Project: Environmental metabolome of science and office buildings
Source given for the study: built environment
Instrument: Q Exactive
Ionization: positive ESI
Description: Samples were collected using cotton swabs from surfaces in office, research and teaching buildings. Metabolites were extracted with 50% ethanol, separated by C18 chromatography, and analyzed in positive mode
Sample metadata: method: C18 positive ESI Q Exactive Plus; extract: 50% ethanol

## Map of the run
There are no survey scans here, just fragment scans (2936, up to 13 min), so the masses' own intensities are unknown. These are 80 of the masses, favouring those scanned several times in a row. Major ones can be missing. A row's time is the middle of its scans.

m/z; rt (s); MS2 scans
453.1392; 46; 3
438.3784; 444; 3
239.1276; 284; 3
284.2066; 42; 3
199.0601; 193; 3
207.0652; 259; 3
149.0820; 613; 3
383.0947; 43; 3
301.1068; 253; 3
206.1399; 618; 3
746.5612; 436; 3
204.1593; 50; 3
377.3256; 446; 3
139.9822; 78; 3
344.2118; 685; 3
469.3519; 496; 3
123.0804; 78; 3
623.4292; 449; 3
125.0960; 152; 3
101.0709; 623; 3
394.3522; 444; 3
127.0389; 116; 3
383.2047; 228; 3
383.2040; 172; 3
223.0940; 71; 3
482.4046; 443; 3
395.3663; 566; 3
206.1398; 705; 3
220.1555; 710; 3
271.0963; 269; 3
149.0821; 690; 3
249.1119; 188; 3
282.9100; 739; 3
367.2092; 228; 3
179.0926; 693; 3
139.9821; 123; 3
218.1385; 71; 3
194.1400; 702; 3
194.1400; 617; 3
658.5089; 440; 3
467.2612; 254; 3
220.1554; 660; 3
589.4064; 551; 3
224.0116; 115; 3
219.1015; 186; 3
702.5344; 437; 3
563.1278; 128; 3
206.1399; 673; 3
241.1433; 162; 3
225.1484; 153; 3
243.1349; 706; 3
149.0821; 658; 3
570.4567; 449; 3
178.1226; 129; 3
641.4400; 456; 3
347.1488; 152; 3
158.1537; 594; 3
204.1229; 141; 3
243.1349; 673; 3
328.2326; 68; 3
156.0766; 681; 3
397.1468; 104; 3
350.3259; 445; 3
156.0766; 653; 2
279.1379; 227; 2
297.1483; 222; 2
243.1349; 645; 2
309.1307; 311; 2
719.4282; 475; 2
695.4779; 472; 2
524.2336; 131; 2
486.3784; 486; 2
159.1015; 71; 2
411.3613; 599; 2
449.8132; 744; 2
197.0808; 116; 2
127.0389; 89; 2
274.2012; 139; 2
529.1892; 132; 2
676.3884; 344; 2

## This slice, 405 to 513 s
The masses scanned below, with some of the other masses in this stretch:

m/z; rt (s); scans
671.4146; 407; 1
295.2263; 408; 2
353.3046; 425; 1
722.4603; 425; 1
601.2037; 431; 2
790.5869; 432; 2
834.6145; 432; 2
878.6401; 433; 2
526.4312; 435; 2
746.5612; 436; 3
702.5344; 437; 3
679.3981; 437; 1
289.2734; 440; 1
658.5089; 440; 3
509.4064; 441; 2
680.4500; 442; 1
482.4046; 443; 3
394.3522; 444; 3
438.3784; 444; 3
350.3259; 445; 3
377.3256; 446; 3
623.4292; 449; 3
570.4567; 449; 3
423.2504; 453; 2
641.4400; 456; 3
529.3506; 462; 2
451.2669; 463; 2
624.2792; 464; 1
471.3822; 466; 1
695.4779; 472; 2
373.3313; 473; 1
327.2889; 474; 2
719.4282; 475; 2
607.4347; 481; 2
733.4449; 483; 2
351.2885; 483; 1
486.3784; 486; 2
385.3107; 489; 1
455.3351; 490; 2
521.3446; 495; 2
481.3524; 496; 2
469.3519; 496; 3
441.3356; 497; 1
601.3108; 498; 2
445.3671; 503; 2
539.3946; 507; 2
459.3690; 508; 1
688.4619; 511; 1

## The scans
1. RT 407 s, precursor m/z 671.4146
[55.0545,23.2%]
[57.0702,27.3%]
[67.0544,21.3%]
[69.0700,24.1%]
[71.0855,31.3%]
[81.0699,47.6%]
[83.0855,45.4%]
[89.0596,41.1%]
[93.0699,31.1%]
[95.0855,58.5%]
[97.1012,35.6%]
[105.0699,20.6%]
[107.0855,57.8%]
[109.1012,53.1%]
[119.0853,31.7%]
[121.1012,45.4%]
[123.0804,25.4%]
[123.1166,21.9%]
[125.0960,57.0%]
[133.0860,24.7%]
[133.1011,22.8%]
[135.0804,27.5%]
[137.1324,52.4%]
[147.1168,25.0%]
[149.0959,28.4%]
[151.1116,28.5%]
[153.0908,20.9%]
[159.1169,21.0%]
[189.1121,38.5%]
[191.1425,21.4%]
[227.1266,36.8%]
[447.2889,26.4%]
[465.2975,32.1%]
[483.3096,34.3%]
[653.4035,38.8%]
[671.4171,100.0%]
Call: Formula C39H58O9 ([M+H]+), rings plus double bonds: 11. No structure assigned.
Peak formulas, by exact mass: 55.0545: C4H7+; 57.0702: C4H9+; 67.0544: C5H7+; 69.0700: C5H9+; 71.0855: C5H11+; 81.0699: C6H9+; 83.0855: C6H11+; 93.0699: C7H9+; 95.0855: C7H11+; 97.1012: C7H13+; 105.0699: C8H9+; 107.0855: C8H11+; 109.1012: C8H13+; 119.0853: C9H11+; 123.1166: C9H15+; 133.1011: C10H13+; 135.0804: C9H11O+; 137.1324: C10H17+; 147.1168: C11H15+; 149.0959: C10H13O+; 151.1116: C10H15O+; 153.0908: C9H13O2+; 159.1169: C12H15+; 189.1121: C9H17O4+; 191.1425: C13H19O+; 447.2889: C30H39O3+; 483.3096: C30H43O5+; 653.4035: C39H57O8+ loss of H2O; 671.4171: C39H59O9+ precursor

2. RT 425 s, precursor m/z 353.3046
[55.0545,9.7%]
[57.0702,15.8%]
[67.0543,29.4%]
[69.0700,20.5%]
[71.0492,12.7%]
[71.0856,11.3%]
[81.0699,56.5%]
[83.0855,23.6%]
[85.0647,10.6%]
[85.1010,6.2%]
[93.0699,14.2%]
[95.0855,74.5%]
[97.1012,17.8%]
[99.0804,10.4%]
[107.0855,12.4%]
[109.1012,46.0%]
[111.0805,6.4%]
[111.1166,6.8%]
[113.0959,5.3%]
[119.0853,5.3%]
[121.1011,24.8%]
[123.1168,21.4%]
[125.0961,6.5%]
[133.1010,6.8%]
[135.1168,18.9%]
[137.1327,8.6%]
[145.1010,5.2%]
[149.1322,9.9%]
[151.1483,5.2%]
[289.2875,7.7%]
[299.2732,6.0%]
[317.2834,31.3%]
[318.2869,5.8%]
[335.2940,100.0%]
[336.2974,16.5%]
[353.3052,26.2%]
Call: The ion is C22H41O3+. Estimated probability 0.99.
Peak formulas, by exact mass: 55.0545: C4H7+; 57.0702: C4H9+; 67.0543: C5H7+; 69.0700: C5H9+; 71.0492: C4H7O+; 71.0856: C5H11+; 81.0699: C6H9+; 83.0855: C6H11+; 85.0647: C5H9O+; 85.1010: C6H13+; 93.0699: C7H9+; 95.0855: C7H11+; 97.1012: C7H13+; 99.0804: C6H11O+; 107.0855: C8H11+; 109.1012: C8H13+; 111.0805: C7H11O+; 111.1166: C8H15+; 113.0959: C7H13O+; 119.0853: C9H11+; 123.1168: C9H15+; 133.1010: C10H13+; 135.1168: C10H15+; 137.1327: C10H17+; 145.1010: C11H13+; 149.1322: C11H17+; 151.1483: C11H19+; 299.2732: C22H35+ loss of 3 H2O; 317.2834: C22H37O+ loss of 2 H2O; 335.2940: C22H39O2+ loss of H2O; 353.3052: C22H41O3+ precursor

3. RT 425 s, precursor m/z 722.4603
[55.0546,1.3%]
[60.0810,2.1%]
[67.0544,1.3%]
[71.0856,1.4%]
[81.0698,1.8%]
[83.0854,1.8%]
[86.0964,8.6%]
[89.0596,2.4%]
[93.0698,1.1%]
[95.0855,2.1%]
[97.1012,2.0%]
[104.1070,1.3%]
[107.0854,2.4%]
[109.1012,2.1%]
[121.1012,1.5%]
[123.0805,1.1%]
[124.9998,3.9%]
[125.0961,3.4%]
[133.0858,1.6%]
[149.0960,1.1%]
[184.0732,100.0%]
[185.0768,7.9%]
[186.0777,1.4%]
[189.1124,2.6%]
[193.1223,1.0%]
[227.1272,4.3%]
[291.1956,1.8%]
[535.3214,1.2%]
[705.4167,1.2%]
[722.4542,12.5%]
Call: Tentatively the lipid PC 28:2;O3 (C36H68NO11P, [M+H]+). Estimated probability 0.68.
Peak formulas, by exact mass: 86.0964: C5H12N+; 184.0732: C5H15NO4P+; 227.1272: C12H19O4+; 722.4542: C36H69NO11P+ precursor

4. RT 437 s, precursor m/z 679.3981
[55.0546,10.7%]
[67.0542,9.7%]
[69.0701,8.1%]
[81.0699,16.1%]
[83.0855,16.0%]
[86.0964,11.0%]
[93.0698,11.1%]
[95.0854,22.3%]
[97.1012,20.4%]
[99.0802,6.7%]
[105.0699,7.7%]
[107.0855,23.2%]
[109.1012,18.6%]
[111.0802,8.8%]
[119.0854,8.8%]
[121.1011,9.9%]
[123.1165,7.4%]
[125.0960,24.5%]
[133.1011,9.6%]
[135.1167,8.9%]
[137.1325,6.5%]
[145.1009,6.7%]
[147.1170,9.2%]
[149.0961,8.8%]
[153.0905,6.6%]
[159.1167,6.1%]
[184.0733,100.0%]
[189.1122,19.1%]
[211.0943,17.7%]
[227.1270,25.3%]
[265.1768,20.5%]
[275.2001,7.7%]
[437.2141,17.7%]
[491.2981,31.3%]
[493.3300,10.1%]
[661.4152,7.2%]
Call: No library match. No formula scored well. Small ions: 159.1167 C12H15+, 149.0961 C10H13O+, 147.1170 C11H15+, 145.1009 C11H13+, 137.1325 C10H17+, 135.1167 C10H15+, 133.1011 C10H13+, 123.1165 C9H15+, 119.0854 C9H11+, 111.0802 C7H11O+, 109.1012 C8H13+, 107.0855 C8H11+, 105.0699 C8H9+, 99.0802 C6H11O+, 97.1012 C7H13+, 95.0854 C7H11+, 93.0698 C7H9+, 86.0964 C5H12N+, 83.0855 C6H11+, 81.0699 C6H9+, 69.0701 C5H9+, 67.0542 C5H7+, 55.0546 C4H7+.

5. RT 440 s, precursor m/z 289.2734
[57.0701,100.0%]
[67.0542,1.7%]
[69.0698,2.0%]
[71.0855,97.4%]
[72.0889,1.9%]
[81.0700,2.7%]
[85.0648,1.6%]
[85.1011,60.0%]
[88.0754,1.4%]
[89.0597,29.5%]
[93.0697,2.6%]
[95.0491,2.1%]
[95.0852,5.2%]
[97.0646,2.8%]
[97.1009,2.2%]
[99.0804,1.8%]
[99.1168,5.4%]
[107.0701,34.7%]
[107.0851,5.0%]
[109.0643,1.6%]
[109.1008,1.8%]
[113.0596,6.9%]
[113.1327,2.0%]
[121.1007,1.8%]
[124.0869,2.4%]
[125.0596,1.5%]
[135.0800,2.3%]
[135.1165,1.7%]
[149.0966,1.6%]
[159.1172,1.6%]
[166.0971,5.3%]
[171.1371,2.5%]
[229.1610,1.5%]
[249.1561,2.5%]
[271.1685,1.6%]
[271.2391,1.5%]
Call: Ion C17H37O3+, likely [M+H]+ of C17H36O3; structure open. Estimated probability 0.97. Likely class: Organooxygen compounds.
Ranked candidates for C17H36O3 [M+H]+: 2-(2-tridecoxyethoxy)ethanol, CCCCCCCCCCCCCOCCOCCO 0.27; none of these 0.73
Peak formulas, by exact mass: 57.0701: C4H9+; 71.0855: C5H11+; 85.1011: C6H13+; 95.0852: C7H11+; 99.1168: C7H15+; 107.0701: C4H11O3+; 107.0851: C8H11+

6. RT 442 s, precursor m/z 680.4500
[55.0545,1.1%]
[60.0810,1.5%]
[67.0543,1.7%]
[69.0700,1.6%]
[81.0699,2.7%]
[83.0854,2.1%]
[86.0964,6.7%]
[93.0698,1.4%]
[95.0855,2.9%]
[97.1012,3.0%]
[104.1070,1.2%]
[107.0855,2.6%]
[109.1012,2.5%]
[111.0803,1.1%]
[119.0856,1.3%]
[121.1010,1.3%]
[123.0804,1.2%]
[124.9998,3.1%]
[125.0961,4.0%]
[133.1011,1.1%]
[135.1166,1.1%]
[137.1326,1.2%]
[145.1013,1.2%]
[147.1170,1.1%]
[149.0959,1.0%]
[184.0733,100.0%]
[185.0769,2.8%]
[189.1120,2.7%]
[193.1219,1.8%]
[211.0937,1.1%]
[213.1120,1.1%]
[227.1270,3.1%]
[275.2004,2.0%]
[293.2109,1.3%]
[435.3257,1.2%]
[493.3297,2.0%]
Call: The ion is C34H67NO10P+. Estimated probability 0.98. Likely class: Glycerophospholipids.
Peak formulas, by exact mass: 86.0964: C5H12N+; 184.0733: C5H15NO4P+

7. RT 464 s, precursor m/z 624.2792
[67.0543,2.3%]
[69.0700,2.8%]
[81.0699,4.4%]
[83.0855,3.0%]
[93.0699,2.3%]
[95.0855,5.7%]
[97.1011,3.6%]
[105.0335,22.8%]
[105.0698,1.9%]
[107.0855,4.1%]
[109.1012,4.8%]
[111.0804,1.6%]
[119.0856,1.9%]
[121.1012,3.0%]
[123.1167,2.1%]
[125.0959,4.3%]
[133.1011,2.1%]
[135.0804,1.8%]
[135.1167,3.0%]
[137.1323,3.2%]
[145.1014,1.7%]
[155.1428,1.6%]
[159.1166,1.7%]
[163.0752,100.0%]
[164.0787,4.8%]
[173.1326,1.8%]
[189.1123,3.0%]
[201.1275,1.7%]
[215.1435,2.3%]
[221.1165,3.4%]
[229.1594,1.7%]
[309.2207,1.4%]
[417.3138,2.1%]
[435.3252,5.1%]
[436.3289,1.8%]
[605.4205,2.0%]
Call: Ion C34H42NO10+, likely [M+NH4]+ of C34H38O10; structure open. This ion alone may not settle the call. Estimated probability 0.75.
Peak formulas, by exact mass: 81.0699: C6H9+; 95.0855: C7H11+; 105.0335: C7H5O+; 107.0855: C8H11+; 109.1012: C8H13+; 163.0752: C10H11O2+

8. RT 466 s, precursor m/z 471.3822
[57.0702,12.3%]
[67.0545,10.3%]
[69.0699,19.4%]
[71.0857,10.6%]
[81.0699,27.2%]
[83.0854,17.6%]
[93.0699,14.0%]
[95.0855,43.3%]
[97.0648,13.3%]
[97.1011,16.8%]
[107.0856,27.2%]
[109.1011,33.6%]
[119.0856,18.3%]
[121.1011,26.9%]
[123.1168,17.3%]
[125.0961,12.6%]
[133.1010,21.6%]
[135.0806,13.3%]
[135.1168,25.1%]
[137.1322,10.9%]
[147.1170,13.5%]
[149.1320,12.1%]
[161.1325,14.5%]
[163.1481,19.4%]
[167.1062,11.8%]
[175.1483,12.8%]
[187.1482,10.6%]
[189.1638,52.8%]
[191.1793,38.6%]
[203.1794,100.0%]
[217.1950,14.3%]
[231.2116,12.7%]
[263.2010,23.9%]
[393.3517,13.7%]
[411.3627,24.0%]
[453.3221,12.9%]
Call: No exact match. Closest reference: 17(21)-Hopen-6-one, CC(C)C1=C2CCC3(C)C(CCC4C5(C)CCCC(C)(C)C5C(=O)CC43C)C2(C)CC1 ([M+H]+ 425.3778), shifted by +46.0055 (+CH2O2). Ion C31H51O3+, neutral C31H50O3. The link is tentative.
Peak formulas, by exact mass: 67.0545: C5H7+; 69.0699: C5H9+; 81.0699: C6H9+; 83.0854: C6H11+; 93.0699: C7H9+; 95.0855: C7H11+; 97.0648: C6H9O+; 97.1011: C7H13+; 107.0856: C8H11+; 109.1011: C8H13+; 119.0856: C9H11+; 123.1168: C9H15+; 133.1010: C10H13+; 135.1168: C10H15+; 137.1322: C10H17+; 147.1170: C11H15+; 149.1320: C11H17+; 161.1325: C12H17+; 163.1481: C12H19+; 167.1062: C10H15O2+; 175.1483: C13H19+; 189.1638: C14H21+; 191.1793: C14H23+; 203.1794: C15H23+; 217.1950: C16H25+; 263.2010: C17H27O2+

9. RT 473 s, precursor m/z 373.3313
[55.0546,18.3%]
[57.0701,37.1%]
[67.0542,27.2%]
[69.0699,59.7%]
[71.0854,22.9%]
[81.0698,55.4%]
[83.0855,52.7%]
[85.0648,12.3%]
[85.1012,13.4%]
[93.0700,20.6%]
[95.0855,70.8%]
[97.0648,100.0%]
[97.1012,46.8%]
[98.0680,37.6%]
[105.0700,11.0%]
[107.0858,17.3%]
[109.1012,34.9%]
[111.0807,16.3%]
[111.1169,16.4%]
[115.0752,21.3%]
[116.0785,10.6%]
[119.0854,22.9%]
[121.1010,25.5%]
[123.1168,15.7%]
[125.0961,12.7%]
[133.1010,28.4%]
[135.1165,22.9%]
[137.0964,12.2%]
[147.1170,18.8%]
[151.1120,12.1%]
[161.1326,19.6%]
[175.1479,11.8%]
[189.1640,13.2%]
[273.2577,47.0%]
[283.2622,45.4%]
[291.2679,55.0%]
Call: Tentatively 11,14-dihydroxydocosanoic acid, CCCCCCCCC(O)CCC(O)CCCCCCCCCC(=O)O or a related isomer (C22H44O4, [M+H]+). Estimated probability 0.51.
Peak formulas, by exact mass: 55.0546: C4H7+; 57.0701: C4H9+; 67.0542: C5H7+; 69.0699: C5H9+; 71.0854: C5H11+; 81.0698: C6H9+; 83.0855: C6H11+; 85.0648: C5H9O+; 85.1012: C6H13+; 93.0700: C7H9+; 95.0855: C7H11+; 97.0648: C6H9O+; 97.1012: C7H13+; 105.0700: C8H9+; 107.0858: C8H11+; 109.1012: C8H13+; 111.0807: C7H11O+; 111.1169: C8H15+; 115.0752: C6H11O2+; 119.0854: C9H11+; 123.1168: C9H15+; 133.1010: C10H13+; 135.1165: C10H15+; 137.0964: C9H13O+; 147.1170: C11H15+; 151.1120: C10H15O+; 161.1326: C12H17+; 175.1479: C13H19+; 189.1640: C14H21+; 273.2577: C20H33+; 283.2622: C18H35O2+ loss of C4H10O2; 291.2679: C20H35O+

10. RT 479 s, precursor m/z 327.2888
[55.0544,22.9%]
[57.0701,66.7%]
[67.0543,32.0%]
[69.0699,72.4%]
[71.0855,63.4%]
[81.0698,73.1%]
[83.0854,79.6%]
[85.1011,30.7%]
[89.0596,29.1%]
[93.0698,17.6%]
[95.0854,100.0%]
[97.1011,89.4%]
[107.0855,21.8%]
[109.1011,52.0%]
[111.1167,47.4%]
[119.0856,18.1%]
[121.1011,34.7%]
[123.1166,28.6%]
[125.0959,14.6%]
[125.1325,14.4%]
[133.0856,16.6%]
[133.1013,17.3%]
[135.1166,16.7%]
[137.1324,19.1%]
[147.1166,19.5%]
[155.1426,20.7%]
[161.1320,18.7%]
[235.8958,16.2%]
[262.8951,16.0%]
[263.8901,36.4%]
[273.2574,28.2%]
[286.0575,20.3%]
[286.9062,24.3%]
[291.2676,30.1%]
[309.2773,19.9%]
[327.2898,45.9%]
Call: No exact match. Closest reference: 9,10-Dihydroxystearic acid, CCCCCCCCC(O)C(O)CCCCCCCC(=O)O ([M+H-H2O]+ 299.2581), shifted by +28.0313 (+C2H4). That gives C20H39O3+. Treat the relationship as a lead only.
Peak formulas, by exact mass: 55.0544: C4H7+; 57.0701: C4H9+; 67.0543: C5H7+; 69.0699: C5H9+; 71.0855: C5H11+; 81.0698: C6H9+; 83.0854: C6H11+; 85.1011: C6H13+; 95.0854: C7H11+; 97.1011: C7H13+; 109.1011: C8H13+; 111.1167: C8H15+; 123.1166: C9H15+; 125.1325: C9H17+; 133.1013: C10H13+; 137.1324: C10H17+; 147.1166: C11H15+; 155.1426: C10H19O+; 161.1320: C12H17+; 273.2574: C20H33+ loss of 3 H2O; 291.2676: C20H35O+ loss of 2 H2O; 327.2898: C20H39O3+ precursor

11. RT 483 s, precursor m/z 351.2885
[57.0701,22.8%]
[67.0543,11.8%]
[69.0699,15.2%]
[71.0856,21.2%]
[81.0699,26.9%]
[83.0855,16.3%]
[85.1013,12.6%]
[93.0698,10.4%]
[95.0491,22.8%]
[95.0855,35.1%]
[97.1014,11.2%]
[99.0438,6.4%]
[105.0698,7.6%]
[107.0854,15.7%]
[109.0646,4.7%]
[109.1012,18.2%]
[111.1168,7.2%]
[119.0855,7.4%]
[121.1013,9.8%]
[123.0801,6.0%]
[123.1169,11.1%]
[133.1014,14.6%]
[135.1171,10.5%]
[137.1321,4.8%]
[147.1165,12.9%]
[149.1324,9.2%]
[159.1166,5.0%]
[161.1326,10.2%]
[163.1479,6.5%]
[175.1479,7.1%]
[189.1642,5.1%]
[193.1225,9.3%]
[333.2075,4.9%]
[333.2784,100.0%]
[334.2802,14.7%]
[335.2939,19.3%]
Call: The ion is C22H39O3+. Estimated probability 1.00.
Peak formulas, by exact mass: 57.0701: C4H9+; 67.0543: C5H7+; 69.0699: C5H9+; 71.0856: C5H11+; 81.0699: C6H9+; 83.0855: C6H11+; 85.1013: C6H13+; 93.0698: C7H9+; 95.0491: C6H7O+; 95.0855: C7H11+; 97.1014: C7H13+; 99.0438: C5H7O2+; 105.0698: C8H9+; 107.0854: C8H11+; 109.0646: C7H9O+; 109.1012: C8H13+; 111.1168: C8H15+; 119.0855: C9H11+; 123.1169: C9H15+; 133.1014: C10H13+; 135.1171: C10H15+; 137.1321: C10H17+; 147.1165: C11H15+; 149.1324: C11H17+; 159.1166: C12H15+; 161.1326: C12H17+; 163.1479: C12H19+; 175.1479: C13H19+; 189.1642: C14H21+; 193.1225: C12H17O2+; 333.2784: C22H37O2+ loss of H2O

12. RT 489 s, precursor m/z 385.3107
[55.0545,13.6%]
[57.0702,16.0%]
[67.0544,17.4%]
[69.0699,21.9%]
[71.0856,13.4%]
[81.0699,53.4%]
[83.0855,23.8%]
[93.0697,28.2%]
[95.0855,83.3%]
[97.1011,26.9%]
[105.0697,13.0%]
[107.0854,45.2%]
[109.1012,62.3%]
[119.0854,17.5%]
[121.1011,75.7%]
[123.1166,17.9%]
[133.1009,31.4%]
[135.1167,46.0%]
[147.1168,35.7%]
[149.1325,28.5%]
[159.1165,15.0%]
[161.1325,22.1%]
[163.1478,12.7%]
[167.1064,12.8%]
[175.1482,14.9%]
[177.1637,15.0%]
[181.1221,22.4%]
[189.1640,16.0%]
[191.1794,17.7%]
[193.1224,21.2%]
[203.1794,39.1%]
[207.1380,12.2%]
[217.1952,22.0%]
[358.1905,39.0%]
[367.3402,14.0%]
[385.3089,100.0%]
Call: The ion is C26H41O2+. Estimated probability 1.00. Likely class: Steroids and steroid derivatives.
Peak formulas, by exact mass: 55.0545: C4H7+; 57.0702: C4H9+; 67.0544: C5H7+; 69.0699: C5H9+; 71.0856: C5H11+; 81.0699: C6H9+; 83.0855: C6H11+; 93.0697: C7H9+; 95.0855: C7H11+; 97.1011: C7H13+; 105.0697: C8H9+; 107.0854: C8H11+; 109.1012: C8H13+; 119.0854: C9H11+; 123.1166: C9H15+; 133.1009: C10H13+; 135.1167: C10H15+; 147.1168: C11H15+; 149.1325: C11H17+; 159.1165: C12H15+; 161.1325: C12H17+; 163.1478: C12H19+; 167.1064: C10H15O2+; 175.1482: C13H19+; 177.1637: C13H21+; 181.1221: C11H17O2+; 189.1640: C14H21+; 191.1794: C14H23+; 193.1224: C12H17O2+; 203.1794: C15H23+; 207.1380: C13H19O2+; 217.1952: C16H25+; 385.3089: C26H41O2+ precursor

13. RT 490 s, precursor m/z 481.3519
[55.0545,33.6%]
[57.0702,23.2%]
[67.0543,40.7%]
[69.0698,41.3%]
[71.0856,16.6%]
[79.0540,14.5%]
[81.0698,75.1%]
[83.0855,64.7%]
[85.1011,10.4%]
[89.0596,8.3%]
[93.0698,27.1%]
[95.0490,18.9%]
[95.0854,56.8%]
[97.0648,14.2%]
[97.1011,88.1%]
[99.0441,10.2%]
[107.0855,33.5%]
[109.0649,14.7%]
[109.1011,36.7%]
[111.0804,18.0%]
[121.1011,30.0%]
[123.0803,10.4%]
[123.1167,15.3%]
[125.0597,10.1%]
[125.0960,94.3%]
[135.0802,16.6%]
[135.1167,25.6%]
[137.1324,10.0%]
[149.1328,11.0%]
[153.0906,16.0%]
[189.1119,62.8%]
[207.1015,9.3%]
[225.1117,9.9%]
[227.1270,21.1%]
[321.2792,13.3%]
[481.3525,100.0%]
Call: Ion formula probably C28H49O6+. Estimated probability 0.81.
Peak formulas, by exact mass: 55.0545: C4H7+; 57.0702: C4H9+; 67.0543: C5H7+; 69.0698: C5H9+; 71.0856: C5H11+; 79.0540: C6H7+; 81.0698: C6H9+; 83.0855: C6H11+; 85.1011: C6H13+; 93.0698: C7H9+; 95.0490: C6H7O+; 95.0854: C7H11+; 97.0648: C6H9O+; 97.1011: C7H13+; 99.0441: C5H7O2+; 107.0855: C8H11+; 109.0649: C7H9O+; 109.1011: C8H13+; 111.0804: C7H11O+; 123.1167: C9H15+; 125.0597: C7H9O2+; 135.0802: C9H11O+; 135.1167: C10H15+; 137.1324: C10H17+; 149.1328: C11H17+; 153.0906: C9H13O2+; 189.1119: C9H17O4+; 207.1015: C12H15O3+; 225.1117: C12H17O4+; 227.1270: C12H19O4+; 321.2792: C21H37O2+; 481.3525: C28H49O6+ precursor

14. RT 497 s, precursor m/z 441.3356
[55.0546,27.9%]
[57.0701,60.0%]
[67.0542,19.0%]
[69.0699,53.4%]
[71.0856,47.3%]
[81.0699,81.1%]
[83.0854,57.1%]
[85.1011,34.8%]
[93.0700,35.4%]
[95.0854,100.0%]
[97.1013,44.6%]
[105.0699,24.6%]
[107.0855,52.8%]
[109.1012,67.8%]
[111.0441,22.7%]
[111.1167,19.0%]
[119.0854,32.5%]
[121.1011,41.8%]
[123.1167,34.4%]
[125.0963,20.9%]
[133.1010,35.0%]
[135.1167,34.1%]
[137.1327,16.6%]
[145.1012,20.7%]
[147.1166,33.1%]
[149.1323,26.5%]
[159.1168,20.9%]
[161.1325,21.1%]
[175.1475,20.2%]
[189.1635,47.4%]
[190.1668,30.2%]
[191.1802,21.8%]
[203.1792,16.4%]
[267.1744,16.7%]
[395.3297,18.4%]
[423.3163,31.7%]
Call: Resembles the [M+H-H2O]+ spectrum of enoxolone (CC1(C(=O)O)CCC2(C)CCC3(C)C(=CC(=O)C4C5(C)CCC(O)C(C)(C)C5CCC43C)C2C1, m/z 453.3363); the precursor differs by -C. Ion formula C29H45O3+. The formula is firmer than the structure.
Peak formulas, by exact mass: 55.0546: C4H7+; 57.0701: C4H9+; 67.0542: C5H7+; 69.0699: C5H9+; 71.0856: C5H11+; 81.0699: C6H9+; 83.0854: C6H11+; 93.0700: C7H9+; 95.0854: C7H11+; 97.1013: C7H13+; 105.0699: C8H9+; 107.0855: C8H11+; 109.1012: C8H13+; 111.1167: C8H15+; 119.0854: C9H11+; 123.1167: C9H15+; 133.1010: C10H13+; 135.1167: C10H15+; 137.1327: C10H17+; 145.1012: C11H13+; 147.1166: C11H15+; 149.1323: C11H17+; 159.1168: C12H15+; 161.1325: C12H17+; 175.1475: C13H19+; 189.1635: C14H21+; 395.3297: C28H43O+ loss of CH2O2

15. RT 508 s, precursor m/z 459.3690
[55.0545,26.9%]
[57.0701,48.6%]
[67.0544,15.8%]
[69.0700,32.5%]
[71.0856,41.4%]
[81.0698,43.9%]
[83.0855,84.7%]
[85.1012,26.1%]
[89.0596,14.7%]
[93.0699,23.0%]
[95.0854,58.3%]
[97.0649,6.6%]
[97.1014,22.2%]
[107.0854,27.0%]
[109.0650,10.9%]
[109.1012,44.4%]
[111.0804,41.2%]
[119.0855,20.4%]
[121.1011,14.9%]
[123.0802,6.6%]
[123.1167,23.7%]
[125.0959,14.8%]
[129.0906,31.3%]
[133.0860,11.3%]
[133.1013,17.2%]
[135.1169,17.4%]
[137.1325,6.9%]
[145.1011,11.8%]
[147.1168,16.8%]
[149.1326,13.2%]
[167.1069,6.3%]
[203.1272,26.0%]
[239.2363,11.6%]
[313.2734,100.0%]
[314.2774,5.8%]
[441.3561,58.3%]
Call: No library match. Formula candidates: C26H51O6+ 0.70. If right, neutral C26H50O6, [M+H]+. If C26H51O6+: fragment formulas: 441.3561 C26H49O5+, 313.2734 C19H37O3+, 239.2363 C16H31O+, 203.1272 C10H19O4+, 167.1069 C10H15O2+, 149.1326 C11H17+, 147.1168 C11H15+, 145.1011 C11H13+, 137.1325 C10H17+, 135.1169 C10H15+, 133.1013 C10H13+, 129.0906 C7H13O2+, 123.1167 C9H15+, 119.0855 C9H11+, 111.0804 C7H11O+, 109.1012 C8H13+, 109.0650 C7H9O+, 107.0854 C8H11+, 97.1014 C7H13+, 97.0649 C6H9O+, 95.0854 C7H11+, 93.0699 C7H9+, 85.1012 C6H13+, 83.0855 C6H11+, 81.0698 C6H9+, 71.0856 C5H11+, 69.0700 C5H9+, 67.0544 C5H7+, 57.0701 C4H9+, 55.0545 C4H7+.

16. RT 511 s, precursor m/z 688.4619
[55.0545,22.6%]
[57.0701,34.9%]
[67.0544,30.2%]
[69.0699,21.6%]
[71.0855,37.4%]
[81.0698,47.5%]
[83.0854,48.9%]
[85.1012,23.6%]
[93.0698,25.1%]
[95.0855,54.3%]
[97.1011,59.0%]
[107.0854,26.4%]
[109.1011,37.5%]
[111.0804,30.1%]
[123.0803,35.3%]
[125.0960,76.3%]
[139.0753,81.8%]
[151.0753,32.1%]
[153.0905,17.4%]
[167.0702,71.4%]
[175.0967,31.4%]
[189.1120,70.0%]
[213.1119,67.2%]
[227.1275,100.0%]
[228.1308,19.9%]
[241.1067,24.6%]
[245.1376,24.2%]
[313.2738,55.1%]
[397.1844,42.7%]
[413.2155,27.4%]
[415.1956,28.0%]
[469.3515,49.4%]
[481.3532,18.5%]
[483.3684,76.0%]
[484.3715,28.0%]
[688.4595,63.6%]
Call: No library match. Formula candidates: C36H66NO11+ 0.74. If C36H66NO11+: fragment formulas: 483.3684 C28H51O6+, 481.3532 C28H49O6+, 469.3515 C27H49O6+, 415.1956 C20H31O9+, 413.2155 C21H33O8+, 313.2738 C19H37O3+, 245.1376 C12H21O5+, 241.1067 C12H17O5+, 227.1275 C12H19O4+, 213.1119 C11H17O4+, 189.1120 C9H17O4+, 175.0967 C8H15O4+, 167.0702 C9H11O3+, 153.0905 C9H13O2+, 151.0753 C9H11O2+, 139.0753 C8H11O2+, 111.0804 C7H11O+, 109.1011 C8H13+, 107.0854 C8H11+, 97.1011 C7H13+, 95.0855 C7H11+, 93.0698 C7H9+, 85.1012 C6H13+, 83.0854 C6H11+, 81.0698 C6H9+, 71.0855 C5H11+, 69.0699 C5H9+, 67.0544 C5H7+, 57.0701 C4H9+, 55.0545 C4H7+.

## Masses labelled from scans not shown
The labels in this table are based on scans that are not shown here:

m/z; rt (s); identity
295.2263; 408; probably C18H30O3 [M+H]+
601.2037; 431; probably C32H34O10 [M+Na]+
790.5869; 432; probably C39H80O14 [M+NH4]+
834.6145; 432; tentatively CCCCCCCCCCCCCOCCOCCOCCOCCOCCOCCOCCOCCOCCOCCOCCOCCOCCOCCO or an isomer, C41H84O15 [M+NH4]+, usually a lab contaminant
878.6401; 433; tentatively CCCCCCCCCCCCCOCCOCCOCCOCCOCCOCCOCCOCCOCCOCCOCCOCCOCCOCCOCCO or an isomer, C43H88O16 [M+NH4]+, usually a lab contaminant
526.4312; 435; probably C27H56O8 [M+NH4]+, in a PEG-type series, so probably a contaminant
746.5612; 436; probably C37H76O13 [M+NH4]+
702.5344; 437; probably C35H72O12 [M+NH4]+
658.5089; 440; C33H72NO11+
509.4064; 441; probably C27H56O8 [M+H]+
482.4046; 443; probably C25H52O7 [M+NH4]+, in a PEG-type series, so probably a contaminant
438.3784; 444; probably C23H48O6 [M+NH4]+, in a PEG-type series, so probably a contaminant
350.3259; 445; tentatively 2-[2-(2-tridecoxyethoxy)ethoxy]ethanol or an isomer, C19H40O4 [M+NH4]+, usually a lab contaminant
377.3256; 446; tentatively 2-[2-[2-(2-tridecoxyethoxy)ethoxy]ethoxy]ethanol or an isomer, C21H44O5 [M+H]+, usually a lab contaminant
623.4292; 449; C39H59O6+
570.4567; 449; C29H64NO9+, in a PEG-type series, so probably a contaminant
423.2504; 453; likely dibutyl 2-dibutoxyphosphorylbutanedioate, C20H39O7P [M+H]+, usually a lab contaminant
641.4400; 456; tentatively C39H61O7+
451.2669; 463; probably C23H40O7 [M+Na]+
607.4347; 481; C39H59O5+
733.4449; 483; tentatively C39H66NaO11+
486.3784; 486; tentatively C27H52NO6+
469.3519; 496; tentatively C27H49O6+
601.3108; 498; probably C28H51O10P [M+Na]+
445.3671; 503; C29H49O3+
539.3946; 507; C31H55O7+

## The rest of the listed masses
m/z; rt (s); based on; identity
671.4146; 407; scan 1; probably C39H58O9 [M+H]+
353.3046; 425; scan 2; C22H41O3+
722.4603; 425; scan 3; tentatively PC 28:2;O3, C36H68NO11P [M+H]+
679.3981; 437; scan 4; not assigned
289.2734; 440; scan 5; probably C17H36O3 [M+H]+, in a PEG-type series, so probably a contaminant
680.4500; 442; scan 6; C34H67NO10P+
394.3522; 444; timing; probably [M+NH4]+ of the molecule that gives 377.3256 (C21H44O5), usually a lab contaminant
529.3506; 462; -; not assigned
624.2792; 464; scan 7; probably C34H38O10 [M+NH4]+
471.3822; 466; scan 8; probably C31H50O3 [M+H]+
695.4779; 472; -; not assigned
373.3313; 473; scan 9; tentatively 11,14-dihydroxydocosanoic acid or an isomer, C22H44O4 [M+H]+
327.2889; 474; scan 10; C20H39O3+
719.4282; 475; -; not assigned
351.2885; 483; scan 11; C22H39O3+
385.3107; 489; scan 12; C26H41O2+
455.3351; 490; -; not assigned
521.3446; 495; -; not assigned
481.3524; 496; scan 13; tentatively C28H49O6+
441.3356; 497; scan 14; C29H45O3+
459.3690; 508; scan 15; not assigned
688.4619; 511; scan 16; not assigned

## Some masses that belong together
- At 446 s, 2 masses probably come from one molecule, tentatively 2-[2-[2-(2-tridecoxyethoxy)ethoxy]ethoxy]ethanol or an isomer (C21H44O5), usually a lab contaminant: 377.3256 [M+H]+ and 394.3522 [M+NH4]+.